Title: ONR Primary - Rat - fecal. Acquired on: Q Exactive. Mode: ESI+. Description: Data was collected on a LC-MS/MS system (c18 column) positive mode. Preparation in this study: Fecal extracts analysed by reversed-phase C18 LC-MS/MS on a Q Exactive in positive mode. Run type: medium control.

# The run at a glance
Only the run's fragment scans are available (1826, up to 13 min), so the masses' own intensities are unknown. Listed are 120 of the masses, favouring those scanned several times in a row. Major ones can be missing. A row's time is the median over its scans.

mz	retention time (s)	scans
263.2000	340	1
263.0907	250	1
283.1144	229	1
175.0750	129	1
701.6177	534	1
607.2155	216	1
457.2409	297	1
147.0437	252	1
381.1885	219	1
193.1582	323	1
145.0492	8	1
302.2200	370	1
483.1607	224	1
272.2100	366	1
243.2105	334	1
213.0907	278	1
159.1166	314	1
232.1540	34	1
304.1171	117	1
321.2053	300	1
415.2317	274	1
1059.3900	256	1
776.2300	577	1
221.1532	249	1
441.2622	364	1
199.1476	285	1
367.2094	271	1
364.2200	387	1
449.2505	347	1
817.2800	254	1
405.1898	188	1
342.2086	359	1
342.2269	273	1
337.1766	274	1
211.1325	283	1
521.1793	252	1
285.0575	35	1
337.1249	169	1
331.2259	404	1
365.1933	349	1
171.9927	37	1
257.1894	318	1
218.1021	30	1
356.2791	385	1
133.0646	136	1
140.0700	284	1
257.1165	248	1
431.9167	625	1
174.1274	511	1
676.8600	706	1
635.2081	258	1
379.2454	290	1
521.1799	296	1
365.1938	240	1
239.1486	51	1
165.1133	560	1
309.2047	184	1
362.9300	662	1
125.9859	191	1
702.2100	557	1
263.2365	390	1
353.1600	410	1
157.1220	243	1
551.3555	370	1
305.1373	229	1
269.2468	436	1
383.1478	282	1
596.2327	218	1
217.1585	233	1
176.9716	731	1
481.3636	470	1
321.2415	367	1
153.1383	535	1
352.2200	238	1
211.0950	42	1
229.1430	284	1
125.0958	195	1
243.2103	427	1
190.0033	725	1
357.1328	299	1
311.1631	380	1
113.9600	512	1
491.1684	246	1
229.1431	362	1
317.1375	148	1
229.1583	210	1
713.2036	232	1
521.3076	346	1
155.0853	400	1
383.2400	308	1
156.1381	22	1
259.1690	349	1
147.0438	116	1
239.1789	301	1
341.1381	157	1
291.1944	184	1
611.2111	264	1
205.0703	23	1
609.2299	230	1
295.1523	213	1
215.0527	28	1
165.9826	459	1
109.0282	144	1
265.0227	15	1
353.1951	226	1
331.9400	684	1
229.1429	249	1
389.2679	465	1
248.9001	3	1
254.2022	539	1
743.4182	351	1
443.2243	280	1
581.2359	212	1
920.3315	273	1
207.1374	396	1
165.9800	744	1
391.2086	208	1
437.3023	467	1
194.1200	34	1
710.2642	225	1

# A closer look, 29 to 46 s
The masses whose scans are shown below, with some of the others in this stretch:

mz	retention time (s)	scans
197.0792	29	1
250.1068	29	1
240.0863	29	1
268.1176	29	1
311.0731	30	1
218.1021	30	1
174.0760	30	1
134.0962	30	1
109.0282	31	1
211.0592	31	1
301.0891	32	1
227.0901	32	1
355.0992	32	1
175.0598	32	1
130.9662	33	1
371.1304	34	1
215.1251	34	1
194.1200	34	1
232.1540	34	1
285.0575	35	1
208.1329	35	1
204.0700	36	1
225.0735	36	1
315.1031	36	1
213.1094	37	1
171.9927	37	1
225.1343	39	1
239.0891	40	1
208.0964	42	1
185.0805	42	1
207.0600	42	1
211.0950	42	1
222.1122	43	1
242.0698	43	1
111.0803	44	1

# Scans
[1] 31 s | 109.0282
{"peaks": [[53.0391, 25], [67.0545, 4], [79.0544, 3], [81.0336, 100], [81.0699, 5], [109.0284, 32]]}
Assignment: The ion is C6H5O2+.
Assigned peaks:
53.0391: C4H5+ (C2O2 lost)
81.0336: C5H5O+ (CO lost)
109.0284: C6H5O2+ (precursor)

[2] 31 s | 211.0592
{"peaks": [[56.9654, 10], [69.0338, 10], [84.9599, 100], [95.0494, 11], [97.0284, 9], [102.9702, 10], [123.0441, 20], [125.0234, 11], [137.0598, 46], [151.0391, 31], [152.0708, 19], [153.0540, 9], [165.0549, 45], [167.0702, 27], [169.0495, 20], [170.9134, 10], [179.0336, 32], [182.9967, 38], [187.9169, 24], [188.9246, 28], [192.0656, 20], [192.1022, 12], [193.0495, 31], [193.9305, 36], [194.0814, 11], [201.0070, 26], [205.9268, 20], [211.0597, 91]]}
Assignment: The ion is C10H11O5+.

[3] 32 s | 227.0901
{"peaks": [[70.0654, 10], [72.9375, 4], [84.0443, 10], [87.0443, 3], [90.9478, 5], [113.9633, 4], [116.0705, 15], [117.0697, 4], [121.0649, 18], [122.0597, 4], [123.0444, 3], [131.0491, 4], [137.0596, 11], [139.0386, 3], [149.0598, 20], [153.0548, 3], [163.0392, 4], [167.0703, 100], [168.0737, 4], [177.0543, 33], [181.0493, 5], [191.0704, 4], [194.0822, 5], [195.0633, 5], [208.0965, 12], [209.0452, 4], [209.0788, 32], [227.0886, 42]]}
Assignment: Precursor loses H2O to 209.0788, C2H4O2 to 167.0703. Small ions: 167.0703 C9H11O3+, 121.0649 C8H9O+, 116.0705 C5H10NO2+, 84.0443 C4H6NO+, 70.0654 C4H8N+. No formula scored well. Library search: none.

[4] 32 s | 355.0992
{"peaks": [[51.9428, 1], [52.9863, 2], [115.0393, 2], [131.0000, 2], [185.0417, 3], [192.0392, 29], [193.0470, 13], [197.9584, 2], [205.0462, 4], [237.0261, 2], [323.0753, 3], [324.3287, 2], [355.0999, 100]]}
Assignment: [M+Na]+ of C14H20O9; a weak lead is Leonuriside A, COc1cc(O)cc(OC)c1OC1OC(CO)C(O)C(O)C1O or something close to it. Likely class: Organooxygen compounds.
Assigned peaks:
115.0393: C5H7O3+
185.0417: C6H10NaO5+ (C8H10O4 lost)
192.0392: C8H9NaO4+•
193.0470: C8H10NaO4+ (C6H10O5 lost)
205.0462: C9H10NaO4+ (C5H10O5 lost)
355.0999: C14H20NaO9+ (precursor)
Candidates for C14H20O9 [M+Na]+, with the chance of each:
Leonuriside A, COc1cc(O)cc(OC)c1OC1OC(CO)C(O)C(O)C1O: 0.32
Koaburaside, COc1cc(OC2OC(CO)C(O)C(O)C2O)cc(OC)c1O: 0.16
none of these: 0.52

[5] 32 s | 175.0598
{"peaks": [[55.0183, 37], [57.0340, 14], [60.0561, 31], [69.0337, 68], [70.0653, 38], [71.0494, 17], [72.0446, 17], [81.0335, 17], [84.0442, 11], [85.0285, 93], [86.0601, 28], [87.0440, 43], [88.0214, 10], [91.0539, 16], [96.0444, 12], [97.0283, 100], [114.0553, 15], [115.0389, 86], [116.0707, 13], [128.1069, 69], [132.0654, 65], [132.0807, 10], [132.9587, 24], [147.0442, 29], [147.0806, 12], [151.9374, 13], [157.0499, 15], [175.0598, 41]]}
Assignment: Precursor loses H2O to 157.0499, C2H4O2 to 115.0389. Small ions: 115.0389 C5H7O3+, 114.0553 C5H8NO2+, 97.0283 C5H5O2+, 96.0444 C5H6NO+, 87.0440 C4H7O2+, 85.0285 C4H5O2+, 84.0442 C4H6NO+, 81.0335 C5H5O+, 72.0446 C3H6NO+, 71.0494 C4H7O+, 70.0653 C4H8N+, 69.0337 C4H5O+, 57.0340 C3H5O+, 55.0183 C3H3O+. Commonly read as 70.0653 (proline immonium), though other structures fit. No formula scored well. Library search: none.

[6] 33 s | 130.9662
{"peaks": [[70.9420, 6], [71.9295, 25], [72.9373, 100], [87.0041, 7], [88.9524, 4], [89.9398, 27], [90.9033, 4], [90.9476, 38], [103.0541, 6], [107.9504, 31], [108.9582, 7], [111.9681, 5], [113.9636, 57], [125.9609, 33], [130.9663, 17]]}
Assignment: Reads as inorganic or metal-containing ion.

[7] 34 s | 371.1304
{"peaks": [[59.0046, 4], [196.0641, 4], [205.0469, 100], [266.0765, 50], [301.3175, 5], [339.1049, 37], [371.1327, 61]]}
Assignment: Precursor loses CH4O to 339.1049. Formula candidates: C15H24NaO9+ 0.52. The first would be C15H24O9 as [M+Na]+. If C15H24NaO9+: fragments: 339.1049 C14H20NaO8+, 205.0469 C9H10NaO4+. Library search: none.

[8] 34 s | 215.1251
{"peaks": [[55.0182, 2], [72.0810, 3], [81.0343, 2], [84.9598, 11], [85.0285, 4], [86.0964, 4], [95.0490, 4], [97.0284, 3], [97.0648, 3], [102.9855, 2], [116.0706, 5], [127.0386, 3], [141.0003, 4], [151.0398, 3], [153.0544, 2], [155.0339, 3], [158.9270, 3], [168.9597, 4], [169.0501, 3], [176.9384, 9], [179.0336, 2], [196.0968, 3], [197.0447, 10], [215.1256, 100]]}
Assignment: Small ions: 86.0964 C5H12N+, 72.0810 C4H10N+. Commonly read as 86.0964 (leucine or isoleucine immonium), though other structures fit. No formula scored well. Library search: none.

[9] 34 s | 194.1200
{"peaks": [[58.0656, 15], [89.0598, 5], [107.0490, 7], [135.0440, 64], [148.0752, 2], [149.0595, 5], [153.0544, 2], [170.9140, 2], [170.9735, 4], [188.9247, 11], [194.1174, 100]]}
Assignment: Likely formula C11H15NO2 ([M+H]+, ion C11H16NO2+).
Assigned peaks:
58.0656: C3H8N+ (C8H8O2 lost)
107.0490: C7H7O+ (C4H9NO lost)
135.0440: C8H7O2+ (C3H9N lost)
149.0595: C9H9O2+ (C2H7N lost)
194.1174: C11H16NO2+ (precursor)
Candidates for C11H15NO2 [M+H]+, with the chance of each:
Butyl 4-aminobenzoate, CCCCOC(=O)c1ccc(N)cc1: 0.26
pentyl pyridine-4-carboxylate, CCCCCOC(=O)c1ccncc1: 0.07
none of these: 0.67

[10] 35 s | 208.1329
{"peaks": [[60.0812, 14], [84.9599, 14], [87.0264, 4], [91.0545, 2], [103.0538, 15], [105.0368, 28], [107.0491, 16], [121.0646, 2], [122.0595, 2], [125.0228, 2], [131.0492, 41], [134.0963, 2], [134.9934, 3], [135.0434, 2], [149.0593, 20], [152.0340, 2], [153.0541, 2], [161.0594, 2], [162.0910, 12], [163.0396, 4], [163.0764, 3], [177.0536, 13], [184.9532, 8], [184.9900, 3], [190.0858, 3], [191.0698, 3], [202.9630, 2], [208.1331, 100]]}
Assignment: The ion is C12H18NO2+.
Assigned peaks:
60.0812: C3H10N+ (C9H8O2 lost)
91.0545: C7H7+ (C5H11NO2 lost)
103.0538: C8H7+ (C4H11NO2 lost)
107.0491: C7H7O+ (C5H11NO lost)
121.0646: C8H9O+ (C4H9NO lost)
122.0595: C7H8NO+ (C5H10O lost)
131.0492: C9H7O+
134.0963: C9H12N+ (C3H6O2 lost)
135.0434: C8H7O2+ (C4H11N lost)
149.0593: C9H9O2+ (C3H9N lost)
162.0910: C10H12NO+ (C2H6O lost)
208.1331: C12H18NO2+ (precursor)

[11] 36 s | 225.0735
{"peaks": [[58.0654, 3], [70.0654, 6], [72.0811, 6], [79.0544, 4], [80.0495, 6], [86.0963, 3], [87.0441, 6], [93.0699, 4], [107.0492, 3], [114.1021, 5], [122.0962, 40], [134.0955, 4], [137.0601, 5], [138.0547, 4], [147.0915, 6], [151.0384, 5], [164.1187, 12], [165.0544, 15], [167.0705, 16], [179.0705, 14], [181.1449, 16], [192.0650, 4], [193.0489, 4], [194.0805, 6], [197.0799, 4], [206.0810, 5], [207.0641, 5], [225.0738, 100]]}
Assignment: Precursor loses H2O to 207.0641, CH4O to 193.0489. Small ions: 151.0384 C8H7O3+, 114.1021 C5H12N3+, 93.0699 C7H9+, 87.0441 C4H7O2+, 80.0495 C5H6N+, 79.0544 C6H7+, 72.0811 C4H10N+, 70.0654 C4H8N+, 58.0654 C3H8N+. Commonly read as 70.0654 (proline immonium), though other structures fit. No formula scored well. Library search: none.

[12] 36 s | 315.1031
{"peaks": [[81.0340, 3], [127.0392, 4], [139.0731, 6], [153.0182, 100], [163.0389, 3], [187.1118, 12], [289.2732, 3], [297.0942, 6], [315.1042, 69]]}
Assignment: Formula candidates: C18H16FO4+ 0.23. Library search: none.

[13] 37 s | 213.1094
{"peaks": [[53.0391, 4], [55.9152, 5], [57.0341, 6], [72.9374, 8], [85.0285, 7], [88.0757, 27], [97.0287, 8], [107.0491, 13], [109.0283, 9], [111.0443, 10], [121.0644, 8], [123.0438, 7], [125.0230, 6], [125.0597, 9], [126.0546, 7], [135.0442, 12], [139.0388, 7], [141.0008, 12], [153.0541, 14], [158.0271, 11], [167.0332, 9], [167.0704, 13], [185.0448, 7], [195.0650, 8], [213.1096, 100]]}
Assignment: Small ions: 167.0704 C9H11O3+, 153.0541 C8H9O3+, 139.0388 C7H7O3+, 88.0757 C4H10NO+. No formula scored well. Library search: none.

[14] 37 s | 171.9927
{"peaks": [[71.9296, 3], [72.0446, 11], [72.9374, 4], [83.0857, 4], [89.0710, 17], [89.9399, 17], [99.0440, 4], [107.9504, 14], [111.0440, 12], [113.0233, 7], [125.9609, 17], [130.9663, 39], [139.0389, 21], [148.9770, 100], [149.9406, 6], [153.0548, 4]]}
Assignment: Reads as inorganic or metal-containing ion.

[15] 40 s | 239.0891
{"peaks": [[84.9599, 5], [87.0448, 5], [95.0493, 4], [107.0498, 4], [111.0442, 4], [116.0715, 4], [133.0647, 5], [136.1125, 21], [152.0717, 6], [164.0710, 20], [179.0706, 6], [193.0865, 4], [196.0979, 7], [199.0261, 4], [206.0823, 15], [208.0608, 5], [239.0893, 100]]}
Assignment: Small ions: 111.0442 C6H7O2+, 95.0493 C6H7O+. No formula scored well. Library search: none.

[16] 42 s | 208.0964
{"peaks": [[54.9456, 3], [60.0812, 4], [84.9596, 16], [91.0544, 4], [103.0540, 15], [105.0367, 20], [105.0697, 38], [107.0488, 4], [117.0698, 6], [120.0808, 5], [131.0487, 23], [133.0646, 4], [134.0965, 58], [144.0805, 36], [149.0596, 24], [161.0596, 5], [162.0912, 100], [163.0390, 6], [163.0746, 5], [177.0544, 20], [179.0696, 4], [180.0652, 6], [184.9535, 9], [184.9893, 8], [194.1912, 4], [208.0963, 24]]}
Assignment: Likely formula C11H13NO3 ([M+H]+, ion C11H14NO3+).
Assigned peaks:
91.0544: C7H7+ (C4H7NO3 lost)
103.0540: C8H7+ (C3H7NO3 lost)
105.0697: C8H9+ (C3H5NO3 lost)
107.0488: C7H7O+ (C4H7NO2 lost)
117.0698: C9H9+ (C2H5NO3 lost)
120.0808: C8H10N+ (C3H4O3 lost)
131.0487: C9H7O+ (C2H7NO2 lost)
134.0965: C9H12N+ (C2H2O3 lost)
144.0805: C10H10N+ (CH2O2 + H2O lost)
149.0596: C9H9O2+ (C2H5NO lost)
161.0596: C10H9O2+ (CH5NO lost)
162.0912: C10H12NO+ (CH2O2 lost)
163.0390: C9H7O3+ (C2H7N lost)
163.0746: C10H11O2+ (CH3NO lost)
177.0544: C10H9O3+ (CH5N lost)
179.0696: C10H11O3+ (CH3N lost)
180.0652: C9H10NO3+ (C2H4 lost)
208.0963: C11H14NO3+ (precursor)

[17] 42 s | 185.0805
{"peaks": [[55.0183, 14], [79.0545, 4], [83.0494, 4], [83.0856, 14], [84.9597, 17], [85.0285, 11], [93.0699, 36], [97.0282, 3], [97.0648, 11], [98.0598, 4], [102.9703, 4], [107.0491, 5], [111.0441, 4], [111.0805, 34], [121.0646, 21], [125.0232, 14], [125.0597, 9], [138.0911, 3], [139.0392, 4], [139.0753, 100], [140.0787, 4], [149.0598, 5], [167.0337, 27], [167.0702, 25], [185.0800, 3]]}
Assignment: Likely formula C9H12O4 ([M+H]+, ion C9H13O4+).
Assigned peaks:
55.0183: C3H3O+ (C6H10O3 lost)
83.0494: C5H7O+ (C4H6O3 lost)
83.0856: C6H11+ (C3H2O4 lost)
85.0285: C4H5O2+ (C5H8O2 lost)
93.0699: C7H9+ (C2H4O4 lost)
97.0648: C6H9O+ (C3H4O3 lost)
107.0491: C7H7O+ (C2H6O3 lost)
111.0805: C7H11O+ (C2H2O3 lost)
121.0646: C8H9O+ (CH2O2 + H2O lost)
125.0232: C6H5O3+ (C3H8O lost)
125.0597: C7H9O2+ (C2H4O2 lost)
139.0392: C7H7O3+ (C2H6O lost)
139.0753: C8H11O2+ (CH2O2 lost)
149.0598: C9H9O2+ (2 H2O lost)
167.0702: C9H11O3+ (H2O lost)
185.0800: C9H13O4+ (precursor)

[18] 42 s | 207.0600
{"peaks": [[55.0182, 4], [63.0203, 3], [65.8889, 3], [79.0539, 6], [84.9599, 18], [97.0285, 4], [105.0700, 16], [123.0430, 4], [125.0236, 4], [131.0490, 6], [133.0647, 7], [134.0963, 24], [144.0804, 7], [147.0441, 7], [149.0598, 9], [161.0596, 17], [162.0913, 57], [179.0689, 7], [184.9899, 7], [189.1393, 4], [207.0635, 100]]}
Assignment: Small ions: 144.0804 C10H10N+, 105.0700 C8H9+, 79.0539 C6H7+, 55.0182 C3H3O+. No formula scored well. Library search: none.

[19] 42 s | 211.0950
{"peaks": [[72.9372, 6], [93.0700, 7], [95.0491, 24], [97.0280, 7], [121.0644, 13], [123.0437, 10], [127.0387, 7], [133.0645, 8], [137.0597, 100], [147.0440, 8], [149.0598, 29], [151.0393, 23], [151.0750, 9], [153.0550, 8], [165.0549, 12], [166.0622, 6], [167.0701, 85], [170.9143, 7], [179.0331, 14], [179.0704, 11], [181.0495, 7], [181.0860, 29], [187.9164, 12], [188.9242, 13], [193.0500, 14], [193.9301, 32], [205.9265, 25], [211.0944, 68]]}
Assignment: Small ions: 153.0550 C8H9O3+, 137.0597 C8H9O2+, 127.0387 C6H7O3+, 123.0437 C7H7O2+, 121.0644 C8H9O+, 97.0280 C5H5O2+, 95.0491 C6H7O+, 93.0700 C7H9+. No formula scored well. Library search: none.

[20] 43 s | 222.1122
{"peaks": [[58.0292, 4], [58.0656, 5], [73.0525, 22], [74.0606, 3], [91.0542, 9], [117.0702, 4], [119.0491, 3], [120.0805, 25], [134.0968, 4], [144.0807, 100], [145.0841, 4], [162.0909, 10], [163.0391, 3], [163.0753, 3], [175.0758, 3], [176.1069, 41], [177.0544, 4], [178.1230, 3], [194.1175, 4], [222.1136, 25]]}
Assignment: The ion is C12H16NO3+. Likely class: Carboxylic acids and derivatives.
Assigned peaks:
58.0656: C3H8N+ (C9H8O3 lost)
91.0542: C7H7+ (C5H9NO3 lost)
120.0805: C8H10N+ (C4H6O3 lost)
134.0968: C9H12N+ (C3H4O3 lost)
144.0807: C10H10N+ (C2H6O3 lost)
162.0909: C10H12NO+ (C2H4O2 lost)
176.1069: C11H14NO+ (CH2O2 lost)
222.1136: C12H16NO3+ (precursor)
Candidates for C12H17NO4 [M+H-H2O]+, with the chance of each:
CC(NC(Cc1ccccc1)C(=O)O)C(O)O: 0.18
none of these: 0.82

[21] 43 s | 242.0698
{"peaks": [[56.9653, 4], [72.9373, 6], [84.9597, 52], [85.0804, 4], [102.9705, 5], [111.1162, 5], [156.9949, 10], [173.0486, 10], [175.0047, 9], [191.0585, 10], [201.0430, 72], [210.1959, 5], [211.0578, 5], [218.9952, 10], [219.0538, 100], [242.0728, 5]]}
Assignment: Likely calcium adduct ion: CaC9H16NO4+.

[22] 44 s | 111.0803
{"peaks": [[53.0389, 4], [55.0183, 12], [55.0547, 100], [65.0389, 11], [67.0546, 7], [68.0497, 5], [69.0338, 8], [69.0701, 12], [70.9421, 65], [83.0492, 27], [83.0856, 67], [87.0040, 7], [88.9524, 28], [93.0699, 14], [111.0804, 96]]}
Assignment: The ion is C7H11O+.
Assigned peaks:
53.0389: C4H5+ (C3H6O lost)
55.0183: C3H3O+ (C4H8 lost)
55.0547: C4H7+ (C3H4O lost)
65.0389: C5H5+ (C2H6O lost)
67.0546: C5H7+ (C2H4O lost)
69.0338: C4H5O+ (C3H6 lost)
69.0701: C5H9+ (C2H2O lost)
83.0492: C5H7O+ (C2H4 lost)
83.0856: C6H11+ (CO lost)
93.0699: C7H9+ (H2O lost)
111.0804: C7H11O+ (precursor)

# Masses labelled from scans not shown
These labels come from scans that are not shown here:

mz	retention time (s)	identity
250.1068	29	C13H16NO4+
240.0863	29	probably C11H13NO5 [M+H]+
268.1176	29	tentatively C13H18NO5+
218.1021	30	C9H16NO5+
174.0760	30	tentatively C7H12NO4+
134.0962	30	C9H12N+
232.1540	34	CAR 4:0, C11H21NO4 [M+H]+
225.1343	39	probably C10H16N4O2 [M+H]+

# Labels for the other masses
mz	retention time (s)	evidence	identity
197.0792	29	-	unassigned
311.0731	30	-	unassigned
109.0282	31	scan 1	C6H5O2+
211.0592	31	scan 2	probably C10H11O5+
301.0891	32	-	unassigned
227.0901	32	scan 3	unassigned
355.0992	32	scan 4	tentatively Leonuriside A or an isomer, C14H20O9 [M+Na]+
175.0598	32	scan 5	unassigned
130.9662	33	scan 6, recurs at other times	probably an inorganic or metal-containing ion (perhaps background, or a peak's tail)
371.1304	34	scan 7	unassigned
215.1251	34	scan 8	unassigned
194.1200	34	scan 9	probably C11H15NO2 [M+H]+
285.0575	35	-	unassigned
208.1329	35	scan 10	C12H18NO2+
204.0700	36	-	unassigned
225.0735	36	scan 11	unassigned
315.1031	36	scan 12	unassigned
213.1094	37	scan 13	unassigned
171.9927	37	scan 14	probably an inorganic or metal-containing ion
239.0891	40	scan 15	unassigned
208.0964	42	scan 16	probably C11H13NO3 [M+H]+
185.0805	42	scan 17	probably C9H12O4 [M+H]+
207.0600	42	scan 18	unassigned
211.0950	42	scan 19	unassigned
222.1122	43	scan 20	C12H16NO3+
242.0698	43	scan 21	probably a calcium adduct ion
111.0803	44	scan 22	C7H11O+